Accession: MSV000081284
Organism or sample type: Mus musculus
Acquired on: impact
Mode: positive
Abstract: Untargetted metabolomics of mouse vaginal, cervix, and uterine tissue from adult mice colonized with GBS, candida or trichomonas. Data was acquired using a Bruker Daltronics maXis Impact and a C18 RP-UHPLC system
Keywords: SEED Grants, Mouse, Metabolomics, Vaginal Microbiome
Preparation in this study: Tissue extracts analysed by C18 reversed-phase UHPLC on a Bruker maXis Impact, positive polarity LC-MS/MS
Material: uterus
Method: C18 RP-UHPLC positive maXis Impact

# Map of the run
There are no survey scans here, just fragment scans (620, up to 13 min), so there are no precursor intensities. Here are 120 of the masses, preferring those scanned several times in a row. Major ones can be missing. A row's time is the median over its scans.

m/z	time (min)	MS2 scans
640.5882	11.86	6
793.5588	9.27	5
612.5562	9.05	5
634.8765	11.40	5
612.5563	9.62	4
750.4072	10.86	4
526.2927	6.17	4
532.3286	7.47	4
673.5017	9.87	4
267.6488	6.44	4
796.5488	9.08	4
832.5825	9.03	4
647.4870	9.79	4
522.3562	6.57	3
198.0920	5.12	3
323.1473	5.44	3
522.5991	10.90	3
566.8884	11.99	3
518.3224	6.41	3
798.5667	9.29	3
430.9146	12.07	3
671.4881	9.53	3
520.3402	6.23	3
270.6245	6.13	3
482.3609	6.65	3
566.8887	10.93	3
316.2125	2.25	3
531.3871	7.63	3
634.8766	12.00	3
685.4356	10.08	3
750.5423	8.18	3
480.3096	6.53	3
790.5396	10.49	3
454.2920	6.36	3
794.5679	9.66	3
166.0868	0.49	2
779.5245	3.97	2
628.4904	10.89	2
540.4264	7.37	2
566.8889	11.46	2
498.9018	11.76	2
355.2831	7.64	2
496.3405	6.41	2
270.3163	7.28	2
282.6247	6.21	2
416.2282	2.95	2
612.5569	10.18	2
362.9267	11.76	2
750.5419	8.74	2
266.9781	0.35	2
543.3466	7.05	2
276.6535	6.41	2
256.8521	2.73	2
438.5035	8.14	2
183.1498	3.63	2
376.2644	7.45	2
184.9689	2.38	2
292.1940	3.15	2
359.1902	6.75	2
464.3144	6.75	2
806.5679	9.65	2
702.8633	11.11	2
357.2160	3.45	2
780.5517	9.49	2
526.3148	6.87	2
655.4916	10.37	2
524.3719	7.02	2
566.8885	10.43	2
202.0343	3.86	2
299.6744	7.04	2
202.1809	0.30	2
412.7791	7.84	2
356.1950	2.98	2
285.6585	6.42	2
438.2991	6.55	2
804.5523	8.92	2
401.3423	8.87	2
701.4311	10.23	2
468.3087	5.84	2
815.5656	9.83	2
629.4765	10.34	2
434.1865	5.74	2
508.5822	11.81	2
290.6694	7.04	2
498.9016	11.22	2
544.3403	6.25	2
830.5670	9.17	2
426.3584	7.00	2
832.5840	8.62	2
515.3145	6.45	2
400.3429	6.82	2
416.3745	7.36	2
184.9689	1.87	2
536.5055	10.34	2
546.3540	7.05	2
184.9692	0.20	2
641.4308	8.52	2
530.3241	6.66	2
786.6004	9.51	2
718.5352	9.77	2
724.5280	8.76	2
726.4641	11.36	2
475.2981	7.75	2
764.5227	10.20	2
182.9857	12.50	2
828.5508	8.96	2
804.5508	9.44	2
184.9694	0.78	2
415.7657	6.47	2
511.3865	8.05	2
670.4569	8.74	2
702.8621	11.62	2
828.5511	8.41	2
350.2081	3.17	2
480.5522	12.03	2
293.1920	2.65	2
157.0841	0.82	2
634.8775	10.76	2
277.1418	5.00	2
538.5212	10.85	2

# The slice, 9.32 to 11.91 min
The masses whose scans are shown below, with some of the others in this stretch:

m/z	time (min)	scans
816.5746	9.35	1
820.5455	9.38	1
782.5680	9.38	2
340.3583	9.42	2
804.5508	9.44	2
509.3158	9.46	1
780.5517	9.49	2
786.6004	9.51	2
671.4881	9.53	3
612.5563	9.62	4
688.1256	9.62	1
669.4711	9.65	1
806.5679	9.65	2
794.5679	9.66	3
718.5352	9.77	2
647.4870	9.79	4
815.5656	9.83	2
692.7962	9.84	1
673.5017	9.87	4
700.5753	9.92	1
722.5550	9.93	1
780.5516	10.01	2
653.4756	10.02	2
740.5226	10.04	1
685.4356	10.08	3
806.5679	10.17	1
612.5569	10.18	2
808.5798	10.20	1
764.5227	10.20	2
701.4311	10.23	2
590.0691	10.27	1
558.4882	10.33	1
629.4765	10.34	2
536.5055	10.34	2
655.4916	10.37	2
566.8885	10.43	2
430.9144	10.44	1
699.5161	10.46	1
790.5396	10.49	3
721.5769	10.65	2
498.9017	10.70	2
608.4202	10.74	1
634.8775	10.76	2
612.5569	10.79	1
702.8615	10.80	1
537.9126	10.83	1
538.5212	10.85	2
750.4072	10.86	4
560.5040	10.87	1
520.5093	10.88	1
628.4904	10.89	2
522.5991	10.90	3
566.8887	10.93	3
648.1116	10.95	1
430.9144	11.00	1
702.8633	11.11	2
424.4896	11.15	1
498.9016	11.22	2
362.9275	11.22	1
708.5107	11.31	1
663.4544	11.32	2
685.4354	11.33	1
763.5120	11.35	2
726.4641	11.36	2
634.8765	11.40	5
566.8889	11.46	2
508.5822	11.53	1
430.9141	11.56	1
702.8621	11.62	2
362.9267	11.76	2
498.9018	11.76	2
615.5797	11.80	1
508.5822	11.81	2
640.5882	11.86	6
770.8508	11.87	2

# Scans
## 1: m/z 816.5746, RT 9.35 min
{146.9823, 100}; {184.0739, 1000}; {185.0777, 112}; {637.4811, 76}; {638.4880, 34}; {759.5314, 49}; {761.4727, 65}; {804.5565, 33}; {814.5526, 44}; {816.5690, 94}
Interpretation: Ion formula probably C44H83NO10P+. This ion alone may not settle the call.
Fragment ions: 816.5690: C44H83NO10P+ precursor | 637.4811: C34H70O8P+ | 184.0739: C5H15NO4P+

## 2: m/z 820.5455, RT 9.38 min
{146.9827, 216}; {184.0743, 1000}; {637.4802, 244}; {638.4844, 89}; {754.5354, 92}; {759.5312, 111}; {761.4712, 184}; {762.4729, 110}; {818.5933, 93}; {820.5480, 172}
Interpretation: Ion formula C44H80NNaO9P+; adduct and structure open. Class: Glycerophospholipids.
Fragment ions: 820.5480: C44H80NNaO9P+ precursor | 762.4729: C40H70NNaO9P+ | 761.4712: C41H71NaO9P+ | 759.5312: C43H77NaO7P+ | 754.5354: C40H78NNaO8P+ | 146.9827: C2H5NaO4P+

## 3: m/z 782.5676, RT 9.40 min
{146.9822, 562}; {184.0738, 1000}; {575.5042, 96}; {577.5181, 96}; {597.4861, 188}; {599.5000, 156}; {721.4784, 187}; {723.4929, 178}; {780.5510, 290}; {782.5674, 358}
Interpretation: Ion formula probably C42H82NNaO8P+. Class: Glycerophospholipids.
Fragment ions: 782.5674: C42H82NNaO8P+ precursor | 723.4929: C39H73NaO8P+ | 146.9822: C2H5NaO4P+

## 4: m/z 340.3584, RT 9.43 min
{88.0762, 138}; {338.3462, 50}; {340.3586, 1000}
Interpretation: C22H46NO+; most likely C22H45NO as [M+H]+. No structure assigned.
Fragment ions: 340.3586: C22H46NO+ precursor | 88.0762: C4H10NO+
Ranked candidates for C22H45NO [M+H]+: 0.15 4-octadecylmorpholine, CCCCCCCCCCCCCCCCCCN1CCOCC1 | 0.04 N-octadecylbutanamide, CCCCCCCCCCCCCCCCCCNC(=O)CCC | 0.81 something else

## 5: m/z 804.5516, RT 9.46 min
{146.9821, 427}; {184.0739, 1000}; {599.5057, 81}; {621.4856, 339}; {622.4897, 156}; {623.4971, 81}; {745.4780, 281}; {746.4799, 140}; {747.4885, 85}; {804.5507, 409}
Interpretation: Ion formula C44H80NNaO8P+; adduct and structure open.
Fragment ions: 804.5507: C44H80NNaO8P+ precursor | 745.4780: C41H71NaO8P+ | 146.9821: C2H5NaO4P+

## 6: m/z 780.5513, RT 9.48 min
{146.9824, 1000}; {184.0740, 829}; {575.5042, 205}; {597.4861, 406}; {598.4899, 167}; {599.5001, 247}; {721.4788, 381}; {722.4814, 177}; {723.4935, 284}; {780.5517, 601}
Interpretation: Tentatively the lipid PC 34:2 (C42H80NO8P, [M+Na]+).
Fragment ions: 780.5517: C42H80NNaO8P+ precursor | 723.4935: C39H73NaO8P+ | 721.4788: C39H71NaO8P+ | 146.9824: C2H5NaO4P+

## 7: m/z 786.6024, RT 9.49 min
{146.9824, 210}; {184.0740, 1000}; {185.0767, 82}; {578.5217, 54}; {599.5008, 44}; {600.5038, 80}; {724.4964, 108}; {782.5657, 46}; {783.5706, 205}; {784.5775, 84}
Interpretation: Ion formula C44H85NO8P+; adduct and structure open. Class: Glycerophospholipids.
Fragment ions: 184.0740: C5H15NO4P+

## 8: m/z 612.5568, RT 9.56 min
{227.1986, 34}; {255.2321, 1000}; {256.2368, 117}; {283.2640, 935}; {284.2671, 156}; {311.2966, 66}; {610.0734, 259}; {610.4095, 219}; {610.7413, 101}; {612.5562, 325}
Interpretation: C37H74NO5+; most likely C37H74NO5 as [M]+. No structure assigned. A better scan would help confirm this.
Fragment ions: 612.5562: C37H74NO5+ precursor | 311.2966: C20H39O2+ | 283.2640: C18H35O2+ | 255.2321: C16H31O2+
Ranked candidates for C37H74NO5 [M]+: 0.15 CCCCCCCCCCCCCCCC(=O)OCC[N+](C)(CCO)CCOC(=O)CCCCCCCCCCCCC (in silico) | 0.85 something else

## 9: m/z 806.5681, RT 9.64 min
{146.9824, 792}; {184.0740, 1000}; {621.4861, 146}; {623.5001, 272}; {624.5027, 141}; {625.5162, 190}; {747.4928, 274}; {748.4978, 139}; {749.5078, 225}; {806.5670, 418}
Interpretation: C46H81NO8P+; most likely C46H80NO8P as [M+H]+. No structure assigned. Class: Glycerophospholipids.
Fragment ions: 806.5670: C46H81NO8P+ precursor | 625.5162: C34H74O7P+ | 624.5027: C40H66NO4+ | 621.4861: C34H70O7P+ | 184.0740: C5H15NO4P+

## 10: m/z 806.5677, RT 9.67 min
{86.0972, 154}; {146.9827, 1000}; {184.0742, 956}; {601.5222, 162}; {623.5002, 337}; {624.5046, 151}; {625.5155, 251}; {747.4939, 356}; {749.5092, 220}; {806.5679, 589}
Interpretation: Ion formula C46H81NO8P+; adduct and structure open. Class: Glycerophospholipids.
Fragment ions: 806.5679: C46H81NO8P+ precursor | 601.5222: C39H69O4+ | 184.0742: C5H15NO4P+ | 86.0972: C5H12N+

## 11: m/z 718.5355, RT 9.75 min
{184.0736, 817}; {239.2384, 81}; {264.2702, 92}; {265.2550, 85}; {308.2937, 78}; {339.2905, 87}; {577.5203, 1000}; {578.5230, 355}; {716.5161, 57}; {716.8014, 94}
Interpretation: Ion formula C39H77NO8P+; adduct and structure open.
Fragment ions: 577.5203: C37H69O4+ | 339.2905: C21H39O3+ | 264.2702: C18H34N+ | 239.2384: C16H31O+ | 184.0736: C5H15NO4P+

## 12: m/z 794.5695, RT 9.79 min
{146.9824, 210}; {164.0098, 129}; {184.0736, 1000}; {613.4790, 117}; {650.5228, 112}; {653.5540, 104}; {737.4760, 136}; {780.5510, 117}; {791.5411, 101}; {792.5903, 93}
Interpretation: Ion formula C45H81NO8P+; adduct and structure open.
Fragment ions: 653.5540: C43H73O4+ | 184.0736: C5H15NO4P+

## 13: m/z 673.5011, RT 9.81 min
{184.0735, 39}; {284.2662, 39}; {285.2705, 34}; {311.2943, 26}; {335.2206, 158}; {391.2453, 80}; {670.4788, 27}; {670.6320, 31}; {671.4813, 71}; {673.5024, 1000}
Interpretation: C39H70NaO7+; most likely C39H70O7 as [M+Na]+. No structure assigned. A better scan would help confirm this.
Fragment ions: 673.5024: C39H70NaO7+ precursor | 391.2453: C21H36NaO5+ | 335.2206: C18H32NaO4+ | 311.2943: C20H39O2+

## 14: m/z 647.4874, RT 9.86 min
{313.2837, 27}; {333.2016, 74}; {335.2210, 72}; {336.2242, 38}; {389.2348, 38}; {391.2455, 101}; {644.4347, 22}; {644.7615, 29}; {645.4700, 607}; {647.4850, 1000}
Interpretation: Ion formula probably C37H68NaO7+. A better scan would help confirm this.

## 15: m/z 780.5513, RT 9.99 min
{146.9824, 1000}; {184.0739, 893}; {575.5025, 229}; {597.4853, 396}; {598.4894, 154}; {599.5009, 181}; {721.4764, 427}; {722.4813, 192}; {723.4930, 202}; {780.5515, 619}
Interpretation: Tentatively the lipid PC 34:2 (C42H80NO8P, [M+Na]+).
Fragment ions: 780.5515: C42H80NNaO8P+ precursor | 723.4930: C39H73NaO8P+ | 721.4764: C39H71NaO8P+ | 599.5009: C37H68NaO4+ | 146.9824: C2H5NaO4P+

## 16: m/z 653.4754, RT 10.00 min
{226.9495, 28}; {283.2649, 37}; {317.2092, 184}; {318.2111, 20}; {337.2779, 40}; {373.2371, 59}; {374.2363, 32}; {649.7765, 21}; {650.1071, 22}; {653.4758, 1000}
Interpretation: Ion formula probably C39H66NaO6+. This ion alone may not settle the call.
Fragment ions: 653.4758: C39H66NaO6+ precursor | 317.2092: C18H30NaO3+ | 283.2649: C18H35O2+

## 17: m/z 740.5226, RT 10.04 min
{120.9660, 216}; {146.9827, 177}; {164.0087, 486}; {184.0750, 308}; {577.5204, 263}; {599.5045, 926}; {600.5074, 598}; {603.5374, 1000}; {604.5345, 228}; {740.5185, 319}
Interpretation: Ion formula probably C41H75NO8P+. A better scan would help confirm this.
Fragment ions: 740.5185: C41H75NO8P+ precursor | 604.5345: C38H70NO4+ | 603.5374: C39H71O4+ | 599.5045: C39H67O4+ | 577.5204: C37H69O4+

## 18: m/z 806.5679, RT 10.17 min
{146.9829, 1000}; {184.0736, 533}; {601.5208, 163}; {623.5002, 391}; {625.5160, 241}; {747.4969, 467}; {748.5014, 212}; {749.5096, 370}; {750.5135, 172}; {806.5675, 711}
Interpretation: Ion formula probably C46H81NO8P+. Class: Glycerophospholipids.
Fragment ions: 806.5675: C46H81NO8P+ precursor | 747.4969: C43H72O8P+ | 601.5208: C39H69O4+ | 184.0736: C5H15NO4P+

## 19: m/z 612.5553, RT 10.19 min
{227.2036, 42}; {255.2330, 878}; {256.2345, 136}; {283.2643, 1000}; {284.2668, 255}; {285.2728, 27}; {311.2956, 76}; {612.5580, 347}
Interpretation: Tentative formulas, best first: C37H74NO5+, score 0.53. If C37H74NO5+: fragments: 311.2956 C20H39O2+, 283.2643 C18H35O2+, 255.2330 C16H31O2+. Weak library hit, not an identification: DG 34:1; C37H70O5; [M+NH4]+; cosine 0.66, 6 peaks.

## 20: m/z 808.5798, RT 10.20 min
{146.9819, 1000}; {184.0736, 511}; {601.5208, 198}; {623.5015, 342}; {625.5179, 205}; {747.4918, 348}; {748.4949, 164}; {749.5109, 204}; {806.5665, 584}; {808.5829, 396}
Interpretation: Ion formula probably C46H81NO8P+. The selected precursor is its M+2 isotope peak.

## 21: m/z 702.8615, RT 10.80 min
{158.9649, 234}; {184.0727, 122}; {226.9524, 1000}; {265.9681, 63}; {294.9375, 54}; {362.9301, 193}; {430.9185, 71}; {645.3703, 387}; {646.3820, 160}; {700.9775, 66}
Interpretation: Likely salt cluster ion. A better scan would help confirm this.

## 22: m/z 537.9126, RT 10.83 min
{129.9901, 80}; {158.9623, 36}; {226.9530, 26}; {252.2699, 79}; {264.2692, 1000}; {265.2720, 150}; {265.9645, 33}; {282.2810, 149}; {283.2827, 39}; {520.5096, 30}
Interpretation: Likely inorganic or metal-containing ion. A better scan would help confirm this.

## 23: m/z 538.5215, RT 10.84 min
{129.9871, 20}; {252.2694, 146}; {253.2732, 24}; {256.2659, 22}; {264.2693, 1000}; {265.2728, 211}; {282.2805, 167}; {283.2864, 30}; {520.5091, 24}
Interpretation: Lipid: Cer 18:1;O2/16:0 (C34H67NO3, [M+H]+). Double-bond positions are not determined.
Fragment ions: 282.2805: C18H36NO+ | 264.2693: C18H34N+ | 252.2694: C17H34N+

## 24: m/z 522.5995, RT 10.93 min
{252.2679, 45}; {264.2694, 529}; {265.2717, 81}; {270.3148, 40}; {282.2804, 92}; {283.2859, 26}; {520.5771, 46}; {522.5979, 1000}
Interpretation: Ion formula probably C36H76N+. A better scan would help confirm this.

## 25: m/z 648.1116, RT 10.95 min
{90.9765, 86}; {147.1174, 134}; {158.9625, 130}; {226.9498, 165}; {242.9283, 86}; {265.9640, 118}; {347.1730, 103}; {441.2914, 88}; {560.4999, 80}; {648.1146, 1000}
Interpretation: Likely inorganic or metal-containing ion. A better scan would help confirm this.

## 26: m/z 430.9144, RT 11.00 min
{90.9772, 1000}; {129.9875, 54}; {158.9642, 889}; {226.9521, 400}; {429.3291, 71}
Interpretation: Likely salt cluster ion.

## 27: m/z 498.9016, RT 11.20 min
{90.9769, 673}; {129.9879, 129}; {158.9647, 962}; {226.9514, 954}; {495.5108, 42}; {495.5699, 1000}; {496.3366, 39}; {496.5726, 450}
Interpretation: Likely salt cluster ion.

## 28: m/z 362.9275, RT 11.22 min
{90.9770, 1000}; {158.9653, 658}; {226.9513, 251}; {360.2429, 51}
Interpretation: Likely salt cluster ion.

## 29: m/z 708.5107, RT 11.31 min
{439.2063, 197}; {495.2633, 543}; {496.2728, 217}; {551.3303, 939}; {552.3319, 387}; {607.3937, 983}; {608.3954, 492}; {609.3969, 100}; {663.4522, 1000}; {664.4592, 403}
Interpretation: Neutral losses: C2H7N to 663.4522. Tentative formulas, best first: C37H76NO7P2+, score 0.25.

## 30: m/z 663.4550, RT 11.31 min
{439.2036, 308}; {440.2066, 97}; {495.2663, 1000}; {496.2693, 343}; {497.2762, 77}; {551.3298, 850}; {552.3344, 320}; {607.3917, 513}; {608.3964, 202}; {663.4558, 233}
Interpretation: [M+H]+, C42H63O4P, CC(C)(C)c1ccc(OP(=O)(Oc2ccc(C(C)(C)C)cc2C(C)(C)C)Oc2ccc(C(C)(C)C)cc2C(C)(C)C)c(C(C)(C)C)c1, Tris(2,4-di-tert-butylphenyl)phosphate [level 2]. (Organic acids and derivatives / Organic phosphoric acids and derivatives).
Fragment ions: 663.4558: C42H64O4P+ precursor | 607.3917: C38H56O4P+ | 551.3298: C34H48O4P+ | 495.2663: C30H40O4P+ | 439.2036: C26H32O4P+

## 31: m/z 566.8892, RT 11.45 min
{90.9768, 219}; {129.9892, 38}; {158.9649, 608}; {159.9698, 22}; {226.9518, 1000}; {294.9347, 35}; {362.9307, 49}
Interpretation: Likely salt cluster ion.

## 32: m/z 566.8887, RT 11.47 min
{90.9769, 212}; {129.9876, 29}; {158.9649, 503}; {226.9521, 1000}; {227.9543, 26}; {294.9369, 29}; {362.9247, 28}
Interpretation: Likely salt cluster ion.

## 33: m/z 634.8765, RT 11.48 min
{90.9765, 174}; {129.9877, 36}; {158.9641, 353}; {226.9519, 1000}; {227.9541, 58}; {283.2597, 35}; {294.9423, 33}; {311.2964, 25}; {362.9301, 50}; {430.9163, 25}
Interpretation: Likely salt cluster ion.

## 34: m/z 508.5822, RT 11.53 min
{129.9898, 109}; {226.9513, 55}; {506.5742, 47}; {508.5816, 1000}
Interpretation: Likely inorganic or metal-containing ion. A better scan would help confirm this.

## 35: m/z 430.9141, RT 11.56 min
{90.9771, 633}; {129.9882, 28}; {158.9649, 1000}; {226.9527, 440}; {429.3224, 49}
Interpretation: Likely salt cluster ion.

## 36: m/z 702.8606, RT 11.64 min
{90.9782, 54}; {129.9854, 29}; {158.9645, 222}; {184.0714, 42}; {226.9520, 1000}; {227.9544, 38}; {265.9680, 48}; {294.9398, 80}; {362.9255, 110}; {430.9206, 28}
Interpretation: Likely salt cluster ion. A better scan would help confirm this.

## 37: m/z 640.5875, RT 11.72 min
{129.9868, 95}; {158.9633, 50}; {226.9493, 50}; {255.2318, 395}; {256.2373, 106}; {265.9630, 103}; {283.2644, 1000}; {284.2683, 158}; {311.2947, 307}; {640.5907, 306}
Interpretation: Ion formula probably C39H78NO5+.
Fragment ions: 640.5907: C39H78NO5+ precursor | 311.2947: C20H39O2+ | 283.2644: C18H35O2+ | 255.2318: C16H31O2+

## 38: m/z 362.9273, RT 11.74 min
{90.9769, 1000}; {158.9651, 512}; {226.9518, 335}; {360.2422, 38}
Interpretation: Likely salt cluster ion.

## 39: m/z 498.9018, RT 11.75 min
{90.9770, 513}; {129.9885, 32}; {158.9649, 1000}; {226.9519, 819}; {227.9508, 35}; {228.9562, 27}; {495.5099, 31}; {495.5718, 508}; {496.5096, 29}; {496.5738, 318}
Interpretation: Likely salt cluster ion.

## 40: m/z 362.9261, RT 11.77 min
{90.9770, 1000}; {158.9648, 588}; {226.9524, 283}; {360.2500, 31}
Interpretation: Likely salt cluster ion.

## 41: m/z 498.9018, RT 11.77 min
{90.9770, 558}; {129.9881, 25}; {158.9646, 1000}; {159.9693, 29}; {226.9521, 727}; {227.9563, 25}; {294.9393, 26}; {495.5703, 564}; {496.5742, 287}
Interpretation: Likely salt cluster ion.

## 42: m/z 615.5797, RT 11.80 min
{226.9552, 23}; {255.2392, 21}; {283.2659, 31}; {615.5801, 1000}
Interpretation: Likely inorganic or metal-containing ion. A better scan would help confirm this.

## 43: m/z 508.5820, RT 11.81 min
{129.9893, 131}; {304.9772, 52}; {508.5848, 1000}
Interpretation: Ion formula probably C35H74N+. A better scan would help confirm this.

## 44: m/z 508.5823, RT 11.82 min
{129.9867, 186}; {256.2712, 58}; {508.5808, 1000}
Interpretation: Ion formula probably C35H74N+. A better scan would help confirm this.

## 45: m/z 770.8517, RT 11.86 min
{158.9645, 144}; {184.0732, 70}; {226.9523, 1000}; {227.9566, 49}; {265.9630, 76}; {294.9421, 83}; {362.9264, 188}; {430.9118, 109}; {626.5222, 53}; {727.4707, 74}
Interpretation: Likely salt cluster ion. A better scan would help confirm this.

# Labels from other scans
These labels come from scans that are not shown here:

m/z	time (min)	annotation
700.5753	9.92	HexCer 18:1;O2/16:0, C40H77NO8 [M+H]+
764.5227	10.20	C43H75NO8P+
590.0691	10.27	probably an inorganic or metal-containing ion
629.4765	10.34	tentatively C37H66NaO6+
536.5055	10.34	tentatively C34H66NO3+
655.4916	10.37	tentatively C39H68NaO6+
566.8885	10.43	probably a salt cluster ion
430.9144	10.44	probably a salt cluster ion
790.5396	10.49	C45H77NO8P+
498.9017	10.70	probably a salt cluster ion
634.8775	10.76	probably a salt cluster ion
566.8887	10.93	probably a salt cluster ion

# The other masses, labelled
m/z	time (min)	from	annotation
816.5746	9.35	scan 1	tentatively C44H83NO10P+
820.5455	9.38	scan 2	C44H80NNaO9P+
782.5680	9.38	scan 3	tentatively C42H82NNaO8P+
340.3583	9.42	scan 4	probably C22H45NO [M+H]+
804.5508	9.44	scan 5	C44H80NNaO8P+
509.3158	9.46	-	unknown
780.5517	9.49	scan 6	tentatively PC 34:2, C42H80NO8P [M+Na]+
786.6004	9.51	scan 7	C44H85NO8P+
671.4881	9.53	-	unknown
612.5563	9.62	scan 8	probably C37H74NO5 [M]+
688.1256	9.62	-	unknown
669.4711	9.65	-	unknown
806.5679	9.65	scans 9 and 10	probably C46H80NO8P [M+H]+
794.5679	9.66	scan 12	C45H81NO8P+
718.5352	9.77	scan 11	C39H77NO8P+
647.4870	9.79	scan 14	tentatively C37H68NaO7+
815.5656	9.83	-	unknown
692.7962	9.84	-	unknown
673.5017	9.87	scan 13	probably C39H70O7 [M+Na]+
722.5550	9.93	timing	probably [M+Na]+ of the molecule that gives 700.5753 (HexCer 18:1;O2/16:0)
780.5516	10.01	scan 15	tentatively PC 34:2, C42H80NO8P [M+Na]+
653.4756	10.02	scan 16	tentatively C39H66NaO6+
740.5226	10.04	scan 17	tentatively C41H75NO8P+
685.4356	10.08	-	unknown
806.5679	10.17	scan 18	tentatively C46H81NO8P+
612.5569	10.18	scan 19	unknown
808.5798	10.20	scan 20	perhaps an isotope peak of C46H81NO8P+
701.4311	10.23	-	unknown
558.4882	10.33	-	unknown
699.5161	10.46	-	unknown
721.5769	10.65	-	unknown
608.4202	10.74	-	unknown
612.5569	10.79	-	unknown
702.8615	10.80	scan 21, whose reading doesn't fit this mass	unknown
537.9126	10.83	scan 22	probably an inorganic or metal-containing ion
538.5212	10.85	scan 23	Cer 18:1;O2/16:0, C34H67NO3 [M+H]+
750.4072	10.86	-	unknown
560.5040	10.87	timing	probably [M+Na]+ of the molecule that gives 538.5212 (Cer 18:1;O2/16:0)
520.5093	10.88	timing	probably [M+H-H2O]+ of the molecule that gives 538.5212 (Cer 18:1;O2/16:0)
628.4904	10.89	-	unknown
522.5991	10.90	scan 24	tentatively C36H76N+
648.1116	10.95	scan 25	probably an inorganic or metal-containing ion
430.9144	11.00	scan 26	probably a salt cluster ion
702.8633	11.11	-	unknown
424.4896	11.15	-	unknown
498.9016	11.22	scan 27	probably a salt cluster ion
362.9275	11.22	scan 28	probably a salt cluster ion
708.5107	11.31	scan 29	unknown
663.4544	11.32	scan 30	putatively Tris(2,4-di-tert-butylphenyl)phosphate, C42H63O4P [M+H]+, usually a lab contaminant
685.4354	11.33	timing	probably [M+Na]+ of the molecule that gives 663.4544 (putatively Tris(2,4-di-tert-butylphenyl)phosphate), usually a lab contaminant
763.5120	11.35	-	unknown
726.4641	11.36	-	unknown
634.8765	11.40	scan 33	probably a salt cluster ion
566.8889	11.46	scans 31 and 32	probably a salt cluster ion
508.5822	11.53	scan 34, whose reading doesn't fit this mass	unknown
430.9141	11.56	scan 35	probably a salt cluster ion
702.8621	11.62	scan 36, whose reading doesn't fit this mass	unknown
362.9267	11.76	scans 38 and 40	probably a salt cluster ion
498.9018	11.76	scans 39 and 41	probably a salt cluster ion
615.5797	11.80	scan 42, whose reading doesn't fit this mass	unknown
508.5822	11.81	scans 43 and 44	tentatively C35H74N+
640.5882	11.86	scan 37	tentatively C39H78NO5+
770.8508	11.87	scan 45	probably a salt cluster ion

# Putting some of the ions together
- At 9.92 min, 2 masses probably come from one molecule, HexCer 18:1;O2/16:0 (C40H77NO8): 700.5753 [M+H]+ and 722.5550 [M+Na]+.
- At 10.85 min, 3 masses probably come from one molecule, Cer 18:1;O2/16:0 (C34H67NO3): 538.5212 [M+H]+, 560.5040 [M+Na]+ and 520.5093 [M+H-H2O]+.
- At 11.32 min, 2 masses probably come from one molecule, putatively Tris(2,4-di-tert-butylphenyl)phosphate (C42H63O4P), usually a lab contaminant: 663.4544 [M+H]+ and 685.4354 [M+Na]+.